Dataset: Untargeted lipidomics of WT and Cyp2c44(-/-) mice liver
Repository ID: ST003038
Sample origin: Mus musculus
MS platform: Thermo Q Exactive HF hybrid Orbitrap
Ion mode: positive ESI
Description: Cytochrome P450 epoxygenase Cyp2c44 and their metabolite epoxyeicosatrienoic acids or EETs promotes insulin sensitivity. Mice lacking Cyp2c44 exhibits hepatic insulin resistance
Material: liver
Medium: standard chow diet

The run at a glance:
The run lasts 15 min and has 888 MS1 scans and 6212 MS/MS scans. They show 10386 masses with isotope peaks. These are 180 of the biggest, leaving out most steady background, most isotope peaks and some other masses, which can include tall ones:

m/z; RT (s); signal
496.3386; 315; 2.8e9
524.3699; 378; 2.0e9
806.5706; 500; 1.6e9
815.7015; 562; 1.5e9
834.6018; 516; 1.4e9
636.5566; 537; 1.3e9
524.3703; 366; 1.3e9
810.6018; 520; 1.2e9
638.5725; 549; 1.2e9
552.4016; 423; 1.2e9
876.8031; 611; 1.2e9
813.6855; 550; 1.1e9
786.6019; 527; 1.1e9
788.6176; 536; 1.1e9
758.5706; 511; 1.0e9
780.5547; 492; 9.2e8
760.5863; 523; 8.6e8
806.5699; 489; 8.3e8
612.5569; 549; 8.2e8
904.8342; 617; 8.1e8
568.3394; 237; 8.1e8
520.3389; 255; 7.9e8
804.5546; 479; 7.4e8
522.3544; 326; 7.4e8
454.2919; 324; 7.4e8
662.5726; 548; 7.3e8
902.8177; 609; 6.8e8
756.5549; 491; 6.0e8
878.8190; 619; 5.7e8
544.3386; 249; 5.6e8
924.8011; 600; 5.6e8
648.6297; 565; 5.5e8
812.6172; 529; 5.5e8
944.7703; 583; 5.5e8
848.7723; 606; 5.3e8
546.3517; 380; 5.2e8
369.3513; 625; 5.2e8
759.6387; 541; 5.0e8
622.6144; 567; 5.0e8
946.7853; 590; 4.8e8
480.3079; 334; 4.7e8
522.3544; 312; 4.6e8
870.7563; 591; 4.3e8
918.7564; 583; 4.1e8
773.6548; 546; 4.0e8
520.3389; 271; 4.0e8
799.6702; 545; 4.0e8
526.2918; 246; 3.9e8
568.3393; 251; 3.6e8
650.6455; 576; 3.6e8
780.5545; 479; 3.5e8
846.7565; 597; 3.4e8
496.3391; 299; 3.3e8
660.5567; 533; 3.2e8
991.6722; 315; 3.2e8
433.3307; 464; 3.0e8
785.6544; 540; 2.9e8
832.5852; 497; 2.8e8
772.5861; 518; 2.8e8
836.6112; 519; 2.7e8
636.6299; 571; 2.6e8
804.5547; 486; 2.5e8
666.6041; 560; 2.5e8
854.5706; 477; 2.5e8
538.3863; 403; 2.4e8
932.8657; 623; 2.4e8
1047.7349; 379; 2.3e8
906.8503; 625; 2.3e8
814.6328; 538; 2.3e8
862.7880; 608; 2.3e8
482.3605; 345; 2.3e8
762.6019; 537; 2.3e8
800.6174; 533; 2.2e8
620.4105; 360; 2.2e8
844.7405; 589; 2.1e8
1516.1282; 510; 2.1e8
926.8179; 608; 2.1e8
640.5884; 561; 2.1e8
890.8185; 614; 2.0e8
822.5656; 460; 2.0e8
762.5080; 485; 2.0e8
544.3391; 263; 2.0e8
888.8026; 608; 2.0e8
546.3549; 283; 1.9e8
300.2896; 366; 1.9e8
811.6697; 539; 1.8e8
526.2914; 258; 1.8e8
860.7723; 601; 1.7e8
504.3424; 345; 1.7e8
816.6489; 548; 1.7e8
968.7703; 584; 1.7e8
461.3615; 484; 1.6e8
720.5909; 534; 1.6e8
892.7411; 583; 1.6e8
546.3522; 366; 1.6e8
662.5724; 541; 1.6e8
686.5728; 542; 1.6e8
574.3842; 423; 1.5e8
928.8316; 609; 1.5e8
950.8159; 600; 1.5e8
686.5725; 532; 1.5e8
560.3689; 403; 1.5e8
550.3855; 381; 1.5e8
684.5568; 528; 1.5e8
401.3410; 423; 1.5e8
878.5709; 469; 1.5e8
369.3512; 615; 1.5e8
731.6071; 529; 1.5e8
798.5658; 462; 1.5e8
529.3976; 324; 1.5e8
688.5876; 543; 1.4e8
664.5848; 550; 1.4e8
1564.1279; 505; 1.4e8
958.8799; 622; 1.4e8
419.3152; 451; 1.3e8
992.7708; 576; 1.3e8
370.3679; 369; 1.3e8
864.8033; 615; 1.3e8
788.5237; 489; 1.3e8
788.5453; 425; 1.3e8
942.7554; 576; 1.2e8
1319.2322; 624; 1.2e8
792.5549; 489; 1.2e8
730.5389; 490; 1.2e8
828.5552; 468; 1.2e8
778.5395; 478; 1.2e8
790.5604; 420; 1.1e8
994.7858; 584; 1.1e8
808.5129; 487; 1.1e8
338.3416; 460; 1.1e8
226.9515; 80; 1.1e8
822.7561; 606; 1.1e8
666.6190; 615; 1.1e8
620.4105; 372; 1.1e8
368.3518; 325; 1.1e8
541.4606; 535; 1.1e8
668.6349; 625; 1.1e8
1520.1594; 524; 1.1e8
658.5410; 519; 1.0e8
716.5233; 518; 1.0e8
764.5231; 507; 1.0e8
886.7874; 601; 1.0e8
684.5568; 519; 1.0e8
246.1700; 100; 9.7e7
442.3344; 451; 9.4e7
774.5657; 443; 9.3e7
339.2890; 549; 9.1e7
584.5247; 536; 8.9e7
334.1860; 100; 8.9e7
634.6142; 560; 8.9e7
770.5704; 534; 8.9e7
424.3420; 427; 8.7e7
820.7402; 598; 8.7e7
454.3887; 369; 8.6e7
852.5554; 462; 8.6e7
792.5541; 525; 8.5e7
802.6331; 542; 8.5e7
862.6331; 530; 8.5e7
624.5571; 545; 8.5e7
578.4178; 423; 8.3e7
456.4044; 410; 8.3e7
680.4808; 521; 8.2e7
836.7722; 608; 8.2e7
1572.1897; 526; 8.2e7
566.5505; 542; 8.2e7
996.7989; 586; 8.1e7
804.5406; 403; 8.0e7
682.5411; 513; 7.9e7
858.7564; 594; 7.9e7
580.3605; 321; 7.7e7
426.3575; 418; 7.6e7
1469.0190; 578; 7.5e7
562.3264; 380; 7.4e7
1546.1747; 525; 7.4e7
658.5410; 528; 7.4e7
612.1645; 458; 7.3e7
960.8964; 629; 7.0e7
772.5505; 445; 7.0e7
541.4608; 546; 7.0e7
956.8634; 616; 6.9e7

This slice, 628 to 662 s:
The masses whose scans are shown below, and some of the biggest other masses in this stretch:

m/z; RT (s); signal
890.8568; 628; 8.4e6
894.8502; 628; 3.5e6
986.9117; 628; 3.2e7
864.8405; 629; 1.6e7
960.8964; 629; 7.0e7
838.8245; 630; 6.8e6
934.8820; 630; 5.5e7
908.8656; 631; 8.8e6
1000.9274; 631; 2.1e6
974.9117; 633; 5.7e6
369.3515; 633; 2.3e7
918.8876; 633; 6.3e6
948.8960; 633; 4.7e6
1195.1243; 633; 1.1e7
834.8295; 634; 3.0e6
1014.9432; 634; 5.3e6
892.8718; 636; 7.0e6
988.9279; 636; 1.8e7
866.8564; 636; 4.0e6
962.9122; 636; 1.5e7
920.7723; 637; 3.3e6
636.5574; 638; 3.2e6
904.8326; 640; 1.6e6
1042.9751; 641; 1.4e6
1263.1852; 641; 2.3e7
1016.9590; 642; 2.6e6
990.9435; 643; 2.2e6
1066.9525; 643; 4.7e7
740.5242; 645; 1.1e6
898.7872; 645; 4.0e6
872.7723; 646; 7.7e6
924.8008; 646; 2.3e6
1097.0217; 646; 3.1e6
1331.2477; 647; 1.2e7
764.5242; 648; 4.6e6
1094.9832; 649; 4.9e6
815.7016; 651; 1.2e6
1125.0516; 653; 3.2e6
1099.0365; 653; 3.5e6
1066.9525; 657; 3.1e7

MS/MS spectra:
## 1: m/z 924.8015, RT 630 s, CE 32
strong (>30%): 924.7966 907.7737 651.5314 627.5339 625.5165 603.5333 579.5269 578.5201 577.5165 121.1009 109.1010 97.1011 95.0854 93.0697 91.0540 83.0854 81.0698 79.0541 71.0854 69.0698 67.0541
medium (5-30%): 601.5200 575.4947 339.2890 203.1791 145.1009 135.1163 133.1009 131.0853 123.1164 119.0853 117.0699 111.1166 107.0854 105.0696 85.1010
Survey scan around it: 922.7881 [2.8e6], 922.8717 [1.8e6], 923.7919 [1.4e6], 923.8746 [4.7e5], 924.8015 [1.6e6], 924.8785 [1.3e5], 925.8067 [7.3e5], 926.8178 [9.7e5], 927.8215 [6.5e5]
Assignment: triacylglycerol; TG 56:6; C59H102O6; [M+NH4]+. Sum composition; the individual chains are not resolved.
Peaks: 67.0541 C5H7+ | 69.0698 C5H9+ | 71.0854 C5H11+ | 79.0541 C6H7+ | 81.0698 C6H9+ | 83.0854 C6H11+ | 85.1010 C6H13+ | 91.0540 C7H7+ | 93.0697 C7H9+ | 95.0854 C7H11+ | 97.1011 C7H13+ | 105.0696 C8H9+ | 107.0854 C8H11+ | 109.1010 C8H13+ | 111.1166 C8H15+ | 117.0699 C9H9+ | 119.0853 C9H11+ | 131.0853 C10H11+ | 133.1009 C10H13+ | 135.1163 C10H15+ | 145.1009 C11H13+ | 203.1791 C15H23+ | 339.2890 C21H39O3+ | 577.5165 C37H69O4+ | 601.5200 C39H69O4+ | 603.5333 C39H71O4+ | 625.5165 C41H69O4+ | 627.5339 C41H71O4+ | 651.5314 C43H71O4+ | 907.7737 C59H103O6+ (NH3 lost) | 924.7966 precursor

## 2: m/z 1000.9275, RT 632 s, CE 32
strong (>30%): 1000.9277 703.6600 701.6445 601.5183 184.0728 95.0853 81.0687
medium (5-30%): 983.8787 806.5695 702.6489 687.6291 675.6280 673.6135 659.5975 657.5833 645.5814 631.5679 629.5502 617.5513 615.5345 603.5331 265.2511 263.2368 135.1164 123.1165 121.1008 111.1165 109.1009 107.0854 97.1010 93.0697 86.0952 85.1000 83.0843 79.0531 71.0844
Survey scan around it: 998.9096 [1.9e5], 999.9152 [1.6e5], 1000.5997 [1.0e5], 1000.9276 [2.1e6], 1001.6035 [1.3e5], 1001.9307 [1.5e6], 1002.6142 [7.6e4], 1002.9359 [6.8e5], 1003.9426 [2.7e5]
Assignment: triacylglycerol; TG 61:3; C64H118O6; [M+NH4]+.
Peaks: 71.0844 C5H11+ | 79.0531 C6H7+ | 81.0687 C6H9+ | 83.0843 C6H11+ | 85.1000 C6H13+ | 93.0697 C7H9+ | 95.0853 C7H11+ | 97.1010 C7H13+ | 107.0854 C8H11+ | 109.1009 C8H13+ | 111.1165 C8H15+ | 135.1164 C10H15+ | 263.2368 C18H31O+ | 265.2511 C18H33O+ | 601.5183 C39H69O4+ | 603.5331 C39H71O4+ | 615.5345 C40H71O4+ | 617.5513 C40H73O4+ | 629.5502 C41H73O4+ | 631.5679 C41H75O4+ | 645.5814 C42H77O4+ | 657.5833 C43H77O4+ | 659.5975 C43H79O4+ | 673.6135 C44H81O4+ | 675.6280 C44H83O4+ | 687.6291 C45H83O4+ | 701.6445 C46H85O4+ | 703.6600 C46H87O4+ | 1000.9277 precursor

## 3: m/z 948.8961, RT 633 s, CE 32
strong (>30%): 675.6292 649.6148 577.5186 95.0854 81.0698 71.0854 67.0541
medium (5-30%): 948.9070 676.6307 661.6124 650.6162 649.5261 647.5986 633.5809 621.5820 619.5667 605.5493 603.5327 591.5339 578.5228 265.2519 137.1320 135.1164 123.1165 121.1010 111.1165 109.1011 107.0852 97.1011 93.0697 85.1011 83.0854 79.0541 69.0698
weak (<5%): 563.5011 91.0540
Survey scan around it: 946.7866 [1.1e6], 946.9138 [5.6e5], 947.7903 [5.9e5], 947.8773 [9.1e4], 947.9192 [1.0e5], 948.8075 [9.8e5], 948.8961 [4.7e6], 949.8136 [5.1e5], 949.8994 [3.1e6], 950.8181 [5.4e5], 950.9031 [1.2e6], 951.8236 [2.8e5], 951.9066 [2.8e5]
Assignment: triacylglycerol; TG 57:1; C60H114O6; [M+NH4]+.
Peaks: 67.0541 C5H7+ | 69.0698 C5H9+ | 71.0854 C5H11+ | 79.0541 C6H7+ | 81.0698 C6H9+ | 83.0854 C6H11+ | 85.1011 C6H13+ | 91.0540 C7H7+ | 93.0697 C7H9+ | 95.0854 C7H11+ | 97.1011 C7H13+ | 107.0852 C8H11+ | 109.1011 C8H13+ | 111.1165 C8H15+ | 135.1164 C10H15+ | 137.1320 C10H17+ | 265.2519 C18H33O+ | 563.5011 C36H67O4+ | 577.5186 C37H69O4+ | 591.5339 C38H71O4+ | 605.5493 C39H73O4+ | 619.5667 C40H75O4+ | 621.5820 C40H77O4+ | 633.5809 C41H77O4+ | 647.5986 C42H79O4+ | 649.6148 C42H81O4+ | 661.6124 C43H81O4+ | 675.6292 C44H83O4+

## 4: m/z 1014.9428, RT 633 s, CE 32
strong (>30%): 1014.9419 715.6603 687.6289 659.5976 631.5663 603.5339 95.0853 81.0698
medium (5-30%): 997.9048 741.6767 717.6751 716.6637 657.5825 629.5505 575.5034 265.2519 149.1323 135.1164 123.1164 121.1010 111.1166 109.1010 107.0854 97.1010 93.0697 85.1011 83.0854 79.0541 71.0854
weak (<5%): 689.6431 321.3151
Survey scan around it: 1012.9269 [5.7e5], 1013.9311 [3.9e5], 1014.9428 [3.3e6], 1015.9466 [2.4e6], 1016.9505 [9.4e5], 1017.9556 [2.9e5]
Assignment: Lipid: TG 62:3 (C65H120O6, [M+NH4]+).
Peaks: 71.0854 C5H11+ | 79.0541 C6H7+ | 81.0698 C6H9+ | 83.0854 C6H11+ | 85.1011 C6H13+ | 93.0697 C7H9+ | 95.0853 C7H11+ | 97.1010 C7H13+ | 107.0854 C8H11+ | 109.1010 C8H13+ | 111.1166 C8H15+ | 135.1164 C10H15+ | 149.1323 C11H17+ | 265.2519 C18H33O+ | 321.3151 C22H41O+ | 575.5034 C37H67O4+ | 603.5339 C39H71O4+ | 629.5505 C41H73O4+ | 631.5663 C41H75O4+ | 657.5825 C43H77O4+ | 659.5976 C43H79O4+ | 687.6289 C45H83O4+ | 689.6431 C45H85O4+ | 715.6603 C47H87O4+ | 717.6751 C47H89O4+ | 741.6767 C49H89O4+ | 1014.9419 precursor

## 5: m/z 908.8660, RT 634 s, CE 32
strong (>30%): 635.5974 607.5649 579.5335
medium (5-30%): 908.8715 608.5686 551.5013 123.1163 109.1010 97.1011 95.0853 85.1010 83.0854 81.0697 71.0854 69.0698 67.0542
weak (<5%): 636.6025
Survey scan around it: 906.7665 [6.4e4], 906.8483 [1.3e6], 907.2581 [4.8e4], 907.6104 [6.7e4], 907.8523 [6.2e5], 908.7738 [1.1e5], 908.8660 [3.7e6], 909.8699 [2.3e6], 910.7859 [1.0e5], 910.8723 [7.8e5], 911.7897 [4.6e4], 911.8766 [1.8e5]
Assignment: Lipid: TG 54:0 (C57H110O6, [M+NH4]+).
Peaks: 67.0542 C5H7+ | 69.0698 C5H9+ | 71.0854 C5H11+ | 81.0697 C6H9+ | 83.0854 C6H11+ | 85.1010 C6H13+ | 95.0853 C7H11+ | 97.1011 C7H13+ | 109.1010 C8H13+ | 551.5013 C35H67O4+ | 579.5335 C37H71O4+ | 607.5649 C39H75O4+ | 635.5974 C41H79O4+ | 908.8715 precursor

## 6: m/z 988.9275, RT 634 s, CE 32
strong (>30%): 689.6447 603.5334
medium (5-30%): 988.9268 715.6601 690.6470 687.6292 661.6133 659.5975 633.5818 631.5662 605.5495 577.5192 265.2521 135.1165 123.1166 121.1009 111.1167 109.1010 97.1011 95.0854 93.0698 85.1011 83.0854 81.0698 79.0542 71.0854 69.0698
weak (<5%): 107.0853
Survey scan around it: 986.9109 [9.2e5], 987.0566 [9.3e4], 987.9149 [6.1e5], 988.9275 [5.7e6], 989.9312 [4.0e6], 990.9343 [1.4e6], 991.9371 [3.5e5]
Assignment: [M+NH4]+ of TG 60:2, C63H118O6 (rule-based lipid annotation).
Peaks: 69.0698 C5H9+ | 71.0854 C5H11+ | 79.0542 C6H7+ | 81.0698 C6H9+ | 83.0854 C6H11+ | 85.1011 C6H13+ | 93.0698 C7H9+ | 95.0854 C7H11+ | 97.1011 C7H13+ | 107.0853 C8H11+ | 109.1010 C8H13+ | 111.1167 C8H15+ | 135.1165 C10H15+ | 265.2521 C18H33O+ | 577.5192 C37H69O4+ | 603.5334 C39H71O4+ | 605.5495 C39H73O4+ | 631.5662 C41H75O4+ | 633.5818 C41H77O4+ | 659.5975 C43H79O4+ | 661.6133 C43H81O4+ | 687.6292 C45H83O4+ | 689.6447 C45H85O4+ | 715.6601 C47H87O4+ | 988.9268 precursor

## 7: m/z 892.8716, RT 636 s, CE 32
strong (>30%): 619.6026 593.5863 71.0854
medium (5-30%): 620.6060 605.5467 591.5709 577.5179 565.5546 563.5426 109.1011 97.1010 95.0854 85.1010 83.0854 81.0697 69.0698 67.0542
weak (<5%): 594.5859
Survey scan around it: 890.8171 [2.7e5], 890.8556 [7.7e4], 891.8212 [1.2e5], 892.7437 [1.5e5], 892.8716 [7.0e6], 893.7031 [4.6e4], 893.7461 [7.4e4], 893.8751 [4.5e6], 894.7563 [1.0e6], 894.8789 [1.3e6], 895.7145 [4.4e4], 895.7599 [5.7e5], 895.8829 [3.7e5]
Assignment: Best ion formula, uncertain: C57H114NO5+.
Peaks: 67.0542 C5H7+ | 69.0698 C5H9+ | 71.0854 C5H11+ | 81.0697 C6H9+ | 83.0854 C6H11+ | 85.1010 C6H13+ | 95.0854 C7H11+ | 97.1010 C7H13+ | 109.1011 C8H13+ | 563.5426 C37H71O3+ | 565.5546 C37H73O3+ | 591.5709 C39H75O3+ | 593.5863 C39H77O3+ | 619.6026 C41H79O3+

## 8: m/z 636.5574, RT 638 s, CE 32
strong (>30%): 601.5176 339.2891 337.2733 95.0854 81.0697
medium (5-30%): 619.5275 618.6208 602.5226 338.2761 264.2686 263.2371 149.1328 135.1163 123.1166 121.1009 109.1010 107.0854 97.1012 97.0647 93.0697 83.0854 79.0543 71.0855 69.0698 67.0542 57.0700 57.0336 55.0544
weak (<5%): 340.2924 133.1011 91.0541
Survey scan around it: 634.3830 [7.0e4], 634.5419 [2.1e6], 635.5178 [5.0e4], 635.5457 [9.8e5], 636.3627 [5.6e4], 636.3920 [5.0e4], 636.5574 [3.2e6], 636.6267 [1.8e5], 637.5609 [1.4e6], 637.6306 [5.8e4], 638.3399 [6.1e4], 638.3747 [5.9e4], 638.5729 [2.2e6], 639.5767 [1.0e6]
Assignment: Lipid: DG 18:1_18:2 (C39H70O5, [M+NH4]+). Chain lengths come from the fragments; sn-positions and double-bond positions are open.
Peaks: 55.0544 C4H7+ | 57.0336 C3H5O+ | 57.0700 C4H9+ | 67.0542 C5H7+ | 69.0698 C5H9+ | 71.0855 C5H11+ | 79.0543 C6H7+ | 81.0697 C6H9+ | 83.0854 C6H11+ | 91.0541 C7H7+ | 93.0697 C7H9+ | 95.0854 C7H11+ | 97.0647 C6H9O+ | 97.1012 C7H13+ | 107.0854 C8H11+ | 109.1010 C8H13+ | 133.1011 C10H13+ | 135.1163 C10H15+ | 149.1328 C11H17+ | 263.2371 C18H31O+ | 264.2686 C18H34N+ | 337.2733 C21H37O3+ | 339.2891 C21H39O3+ | 601.5176 C39H69O4+ (H2O + NH3 lost) | 619.5275 C39H71O5+ (NH3 lost)

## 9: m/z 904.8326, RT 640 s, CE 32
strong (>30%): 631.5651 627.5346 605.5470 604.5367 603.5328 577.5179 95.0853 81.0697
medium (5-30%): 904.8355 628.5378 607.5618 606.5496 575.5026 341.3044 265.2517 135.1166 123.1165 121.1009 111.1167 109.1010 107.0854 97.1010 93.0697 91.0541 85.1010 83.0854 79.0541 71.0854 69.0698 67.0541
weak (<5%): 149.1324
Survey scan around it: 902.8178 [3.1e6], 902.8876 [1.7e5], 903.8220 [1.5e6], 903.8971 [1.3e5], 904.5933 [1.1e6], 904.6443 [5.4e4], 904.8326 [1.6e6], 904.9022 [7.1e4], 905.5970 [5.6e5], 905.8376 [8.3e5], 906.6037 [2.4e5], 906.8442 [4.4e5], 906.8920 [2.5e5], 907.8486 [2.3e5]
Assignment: triacylglycerol; TG 54:2; C57H106O6; [M+NH4]+.
Peaks: 67.0541 C5H7+ | 69.0698 C5H9+ | 71.0854 C5H11+ | 79.0541 C6H7+ | 81.0697 C6H9+ | 83.0854 C6H11+ | 85.1010 C6H13+ | 91.0541 C7H7+ | 93.0697 C7H9+ | 95.0853 C7H11+ | 97.1010 C7H13+ | 107.0854 C8H11+ | 109.1010 C8H13+ | 111.1167 C8H15+ | 135.1166 C10H15+ | 149.1324 C11H17+ | 265.2517 C18H33O+ | 341.3044 C21H41O3+ | 575.5026 C37H67O4+ | 577.5179 C37H69O4+ | 603.5328 C39H71O4+ | 605.5470 C39H73O4+ | 607.5618 C39H75O4+ | 631.5651 C41H75O4+ | 904.8355 precursor

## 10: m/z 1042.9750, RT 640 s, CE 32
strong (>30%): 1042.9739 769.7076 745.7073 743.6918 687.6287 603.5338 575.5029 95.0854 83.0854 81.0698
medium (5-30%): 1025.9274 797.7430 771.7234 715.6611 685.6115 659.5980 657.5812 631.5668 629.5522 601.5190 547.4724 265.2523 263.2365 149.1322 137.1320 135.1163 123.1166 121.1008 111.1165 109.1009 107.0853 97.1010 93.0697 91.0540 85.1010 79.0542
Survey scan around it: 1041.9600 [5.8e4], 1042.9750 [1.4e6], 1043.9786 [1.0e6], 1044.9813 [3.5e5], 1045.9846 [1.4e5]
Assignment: Best ion formula, uncertain: C67H128NO6+.
Peaks: 79.0542 C6H7+ | 81.0698 C6H9+ | 83.0854 C6H11+ | 85.1010 C6H13+ | 91.0540 C7H7+ | 93.0697 C7H9+ | 95.0854 C7H11+ | 97.1010 C7H13+ | 107.0853 C8H11+ | 109.1009 C8H13+ | 111.1165 C8H15+ | 135.1163 C10H15+ | 137.1320 C10H17+ | 149.1322 C11H17+ | 263.2365 C18H31O+ | 265.2523 C18H33O+ | 575.5029 C37H67O4+ | 601.5190 C39H69O4+ | 603.5338 C39H71O4+ | 629.5522 C41H73O4+ | 631.5668 C41H75O4+ | 657.5812 C43H77O4+ | 659.5980 C43H79O4+ | 685.6115 C45H81O4+ | 687.6287 C45H83O4+ | 715.6611 C47H87O4+ | 743.6918 C49H91O4+ | 745.7073 C49H93O4+ | 769.7076 C51H93O4+ | 771.7234 C51H95O4+ | 1042.9739 precursor

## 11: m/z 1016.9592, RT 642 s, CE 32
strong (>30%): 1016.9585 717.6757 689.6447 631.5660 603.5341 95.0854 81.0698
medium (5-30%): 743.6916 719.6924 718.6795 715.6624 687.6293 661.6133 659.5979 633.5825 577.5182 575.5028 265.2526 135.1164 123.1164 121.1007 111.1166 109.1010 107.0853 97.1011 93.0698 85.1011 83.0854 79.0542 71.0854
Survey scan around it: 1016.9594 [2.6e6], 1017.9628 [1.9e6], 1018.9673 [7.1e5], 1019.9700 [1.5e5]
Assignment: [M+NH4]+ of TG 62:2, C65H122O6 (rule-based lipid annotation). Only the total of carbons and double bonds is known.
Peaks: 71.0854 C5H11+ | 79.0542 C6H7+ | 81.0698 C6H9+ | 83.0854 C6H11+ | 85.1011 C6H13+ | 93.0698 C7H9+ | 95.0854 C7H11+ | 97.1011 C7H13+ | 107.0853 C8H11+ | 109.1010 C8H13+ | 111.1166 C8H15+ | 135.1164 C10H15+ | 265.2526 C18H33O+ | 575.5028 C37H67O4+ | 577.5182 C37H69O4+ | 603.5341 C39H71O4+ | 631.5660 C41H75O4+ | 633.5825 C41H77O4+ | 659.5979 C43H79O4+ | 661.6133 C43H81O4+ | 687.6293 C45H83O4+ | 689.6447 C45H85O4+ | 715.6624 C47H87O4+ | 717.6757 C47H89O4+ | 719.6924 C47H91O4+ | 743.6916 C49H91O4+ | 1016.9585 precursor

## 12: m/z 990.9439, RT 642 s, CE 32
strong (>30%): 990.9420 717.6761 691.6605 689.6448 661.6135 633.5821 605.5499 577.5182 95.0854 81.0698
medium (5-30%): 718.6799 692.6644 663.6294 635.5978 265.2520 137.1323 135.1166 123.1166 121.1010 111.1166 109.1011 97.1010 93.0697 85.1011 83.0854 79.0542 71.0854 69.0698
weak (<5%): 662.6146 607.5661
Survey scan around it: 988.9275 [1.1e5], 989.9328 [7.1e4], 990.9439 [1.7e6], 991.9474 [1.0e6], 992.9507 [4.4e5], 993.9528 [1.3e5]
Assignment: Lipid: TG 60:1 (C63H120O6, [M+NH4]+).
Peaks: 69.0698 C5H9+ | 71.0854 C5H11+ | 79.0542 C6H7+ | 81.0698 C6H9+ | 83.0854 C6H11+ | 85.1011 C6H13+ | 93.0697 C7H9+ | 95.0854 C7H11+ | 97.1010 C7H13+ | 109.1011 C8H13+ | 111.1166 C8H15+ | 135.1166 C10H15+ | 137.1323 C10H17+ | 265.2520 C18H33O+ | 577.5182 C37H69O4+ | 605.5499 C39H73O4+ | 607.5661 C39H75O4+ | 633.5821 C41H77O4+ | 635.5978 C41H79O4+ | 661.6135 C43H81O4+ | 663.6294 C43H83O4+ | 689.6448 C45H85O4+ | 691.6605 C45H87O4+ | 717.6761 C47H89O4+ | 990.9420 precursor

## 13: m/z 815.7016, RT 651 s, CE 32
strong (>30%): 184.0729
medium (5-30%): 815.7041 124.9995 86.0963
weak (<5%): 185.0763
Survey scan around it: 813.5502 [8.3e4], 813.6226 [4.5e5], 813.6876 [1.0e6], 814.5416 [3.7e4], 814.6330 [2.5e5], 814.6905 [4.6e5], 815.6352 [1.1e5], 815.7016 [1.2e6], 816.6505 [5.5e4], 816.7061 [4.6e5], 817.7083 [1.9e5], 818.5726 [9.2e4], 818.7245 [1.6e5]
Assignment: Level 3: SM 42:1;O2 | C47H95N2O6P | [M+H]+.
Peaks: 86.0963 C5H12N+ | 124.9995 C2H6O4P+ | 184.0729 C5H15NO4P+ | 815.7041 precursor

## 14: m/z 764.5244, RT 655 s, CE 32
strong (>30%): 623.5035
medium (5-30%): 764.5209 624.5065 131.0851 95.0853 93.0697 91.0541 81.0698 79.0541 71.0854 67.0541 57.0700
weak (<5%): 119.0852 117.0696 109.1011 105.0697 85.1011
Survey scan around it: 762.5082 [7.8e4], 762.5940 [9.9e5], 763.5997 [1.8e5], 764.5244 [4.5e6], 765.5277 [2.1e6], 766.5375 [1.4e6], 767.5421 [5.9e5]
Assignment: Level 3: PE 38:6 | C43H74NO8P | [M+H]+.
Peaks: 57.0700 C4H9+ | 67.0541 C5H7+ | 71.0854 C5H11+ | 79.0541 C6H7+ | 81.0698 C6H9+ | 85.1011 C6H13+ | 91.0541 C7H7+ | 93.0697 C7H9+ | 95.0853 C7H11+ | 105.0697 C8H9+ | 109.1011 C8H13+ | 117.0696 C9H9+ | 119.0852 C9H11+ | 131.0851 C10H11+ | 623.5035 C41H67O4+ (C2H8NO4P lost) | 764.5209 precursor

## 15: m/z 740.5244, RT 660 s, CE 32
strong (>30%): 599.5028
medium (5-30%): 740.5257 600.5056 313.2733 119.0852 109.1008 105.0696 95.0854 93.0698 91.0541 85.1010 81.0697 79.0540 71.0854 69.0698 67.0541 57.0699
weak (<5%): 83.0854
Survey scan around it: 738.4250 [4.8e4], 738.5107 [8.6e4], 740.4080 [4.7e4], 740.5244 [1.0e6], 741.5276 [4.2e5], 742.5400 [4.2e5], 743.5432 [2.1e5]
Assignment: Lipid: PE 36:4 (C41H74NO8P, [M+H]+).
Peaks: 57.0699 C4H9+ | 67.0541 C5H7+ | 69.0698 C5H9+ | 71.0854 C5H11+ | 79.0540 C6H7+ | 81.0697 C6H9+ | 83.0854 C6H11+ | 85.1010 C6H13+ | 91.0541 C7H7+ | 93.0698 C7H9+ | 95.0854 C7H11+ | 105.0696 C8H9+ | 109.1008 C8H13+ | 119.0852 C9H11+ | 313.2733 C19H37O3+ | 599.5028 C39H67O4+ (C2H8NO4P lost) | 740.5257 precursor

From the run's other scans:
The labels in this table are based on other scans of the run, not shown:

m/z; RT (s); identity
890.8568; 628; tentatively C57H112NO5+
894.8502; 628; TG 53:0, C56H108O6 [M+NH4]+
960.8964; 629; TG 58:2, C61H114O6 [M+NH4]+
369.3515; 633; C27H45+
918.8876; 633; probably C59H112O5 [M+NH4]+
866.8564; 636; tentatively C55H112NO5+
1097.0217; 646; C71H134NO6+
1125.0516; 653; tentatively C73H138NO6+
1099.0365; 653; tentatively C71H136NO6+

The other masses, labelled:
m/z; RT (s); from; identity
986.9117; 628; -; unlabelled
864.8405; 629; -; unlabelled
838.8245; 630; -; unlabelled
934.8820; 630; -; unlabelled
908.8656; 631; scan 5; TG 54:0, C57H110O6 [M+NH4]+
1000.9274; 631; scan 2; TG 61:3, C64H118O6 [M+NH4]+
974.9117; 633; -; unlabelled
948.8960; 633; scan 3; TG 57:1, C60H114O6 [M+NH4]+
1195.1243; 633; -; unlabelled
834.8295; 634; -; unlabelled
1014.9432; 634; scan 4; TG 62:3, C65H120O6 [M+NH4]+
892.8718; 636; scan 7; tentatively C57H114NO5+
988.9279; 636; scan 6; TG 60:2, C63H118O6 [M+NH4]+
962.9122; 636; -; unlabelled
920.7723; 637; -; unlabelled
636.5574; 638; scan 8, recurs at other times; DG 18:1_18:2, C39H70O5 [M+NH4]+ (perhaps background, or a peak's tail)
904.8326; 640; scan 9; TG 54:2, C57H106O6 [M+NH4]+
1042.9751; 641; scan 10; tentatively C67H128NO6+
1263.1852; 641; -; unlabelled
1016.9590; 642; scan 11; TG 62:2, C65H122O6 [M+NH4]+
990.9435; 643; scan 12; TG 60:1, C63H120O6 [M+NH4]+
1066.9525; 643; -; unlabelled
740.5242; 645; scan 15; PE 36:4, C41H74NO8P [M+H]+
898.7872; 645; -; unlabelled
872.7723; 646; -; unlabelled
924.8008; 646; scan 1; TG 56:6, C59H102O6 [M+NH4]+
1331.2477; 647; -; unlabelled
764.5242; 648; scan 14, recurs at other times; PE 38:6, C43H74NO8P [M+H]+ (perhaps background, or a peak's tail)
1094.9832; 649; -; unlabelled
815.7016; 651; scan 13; SM 42:1;O2, C47H95N2O6P [M+H]+
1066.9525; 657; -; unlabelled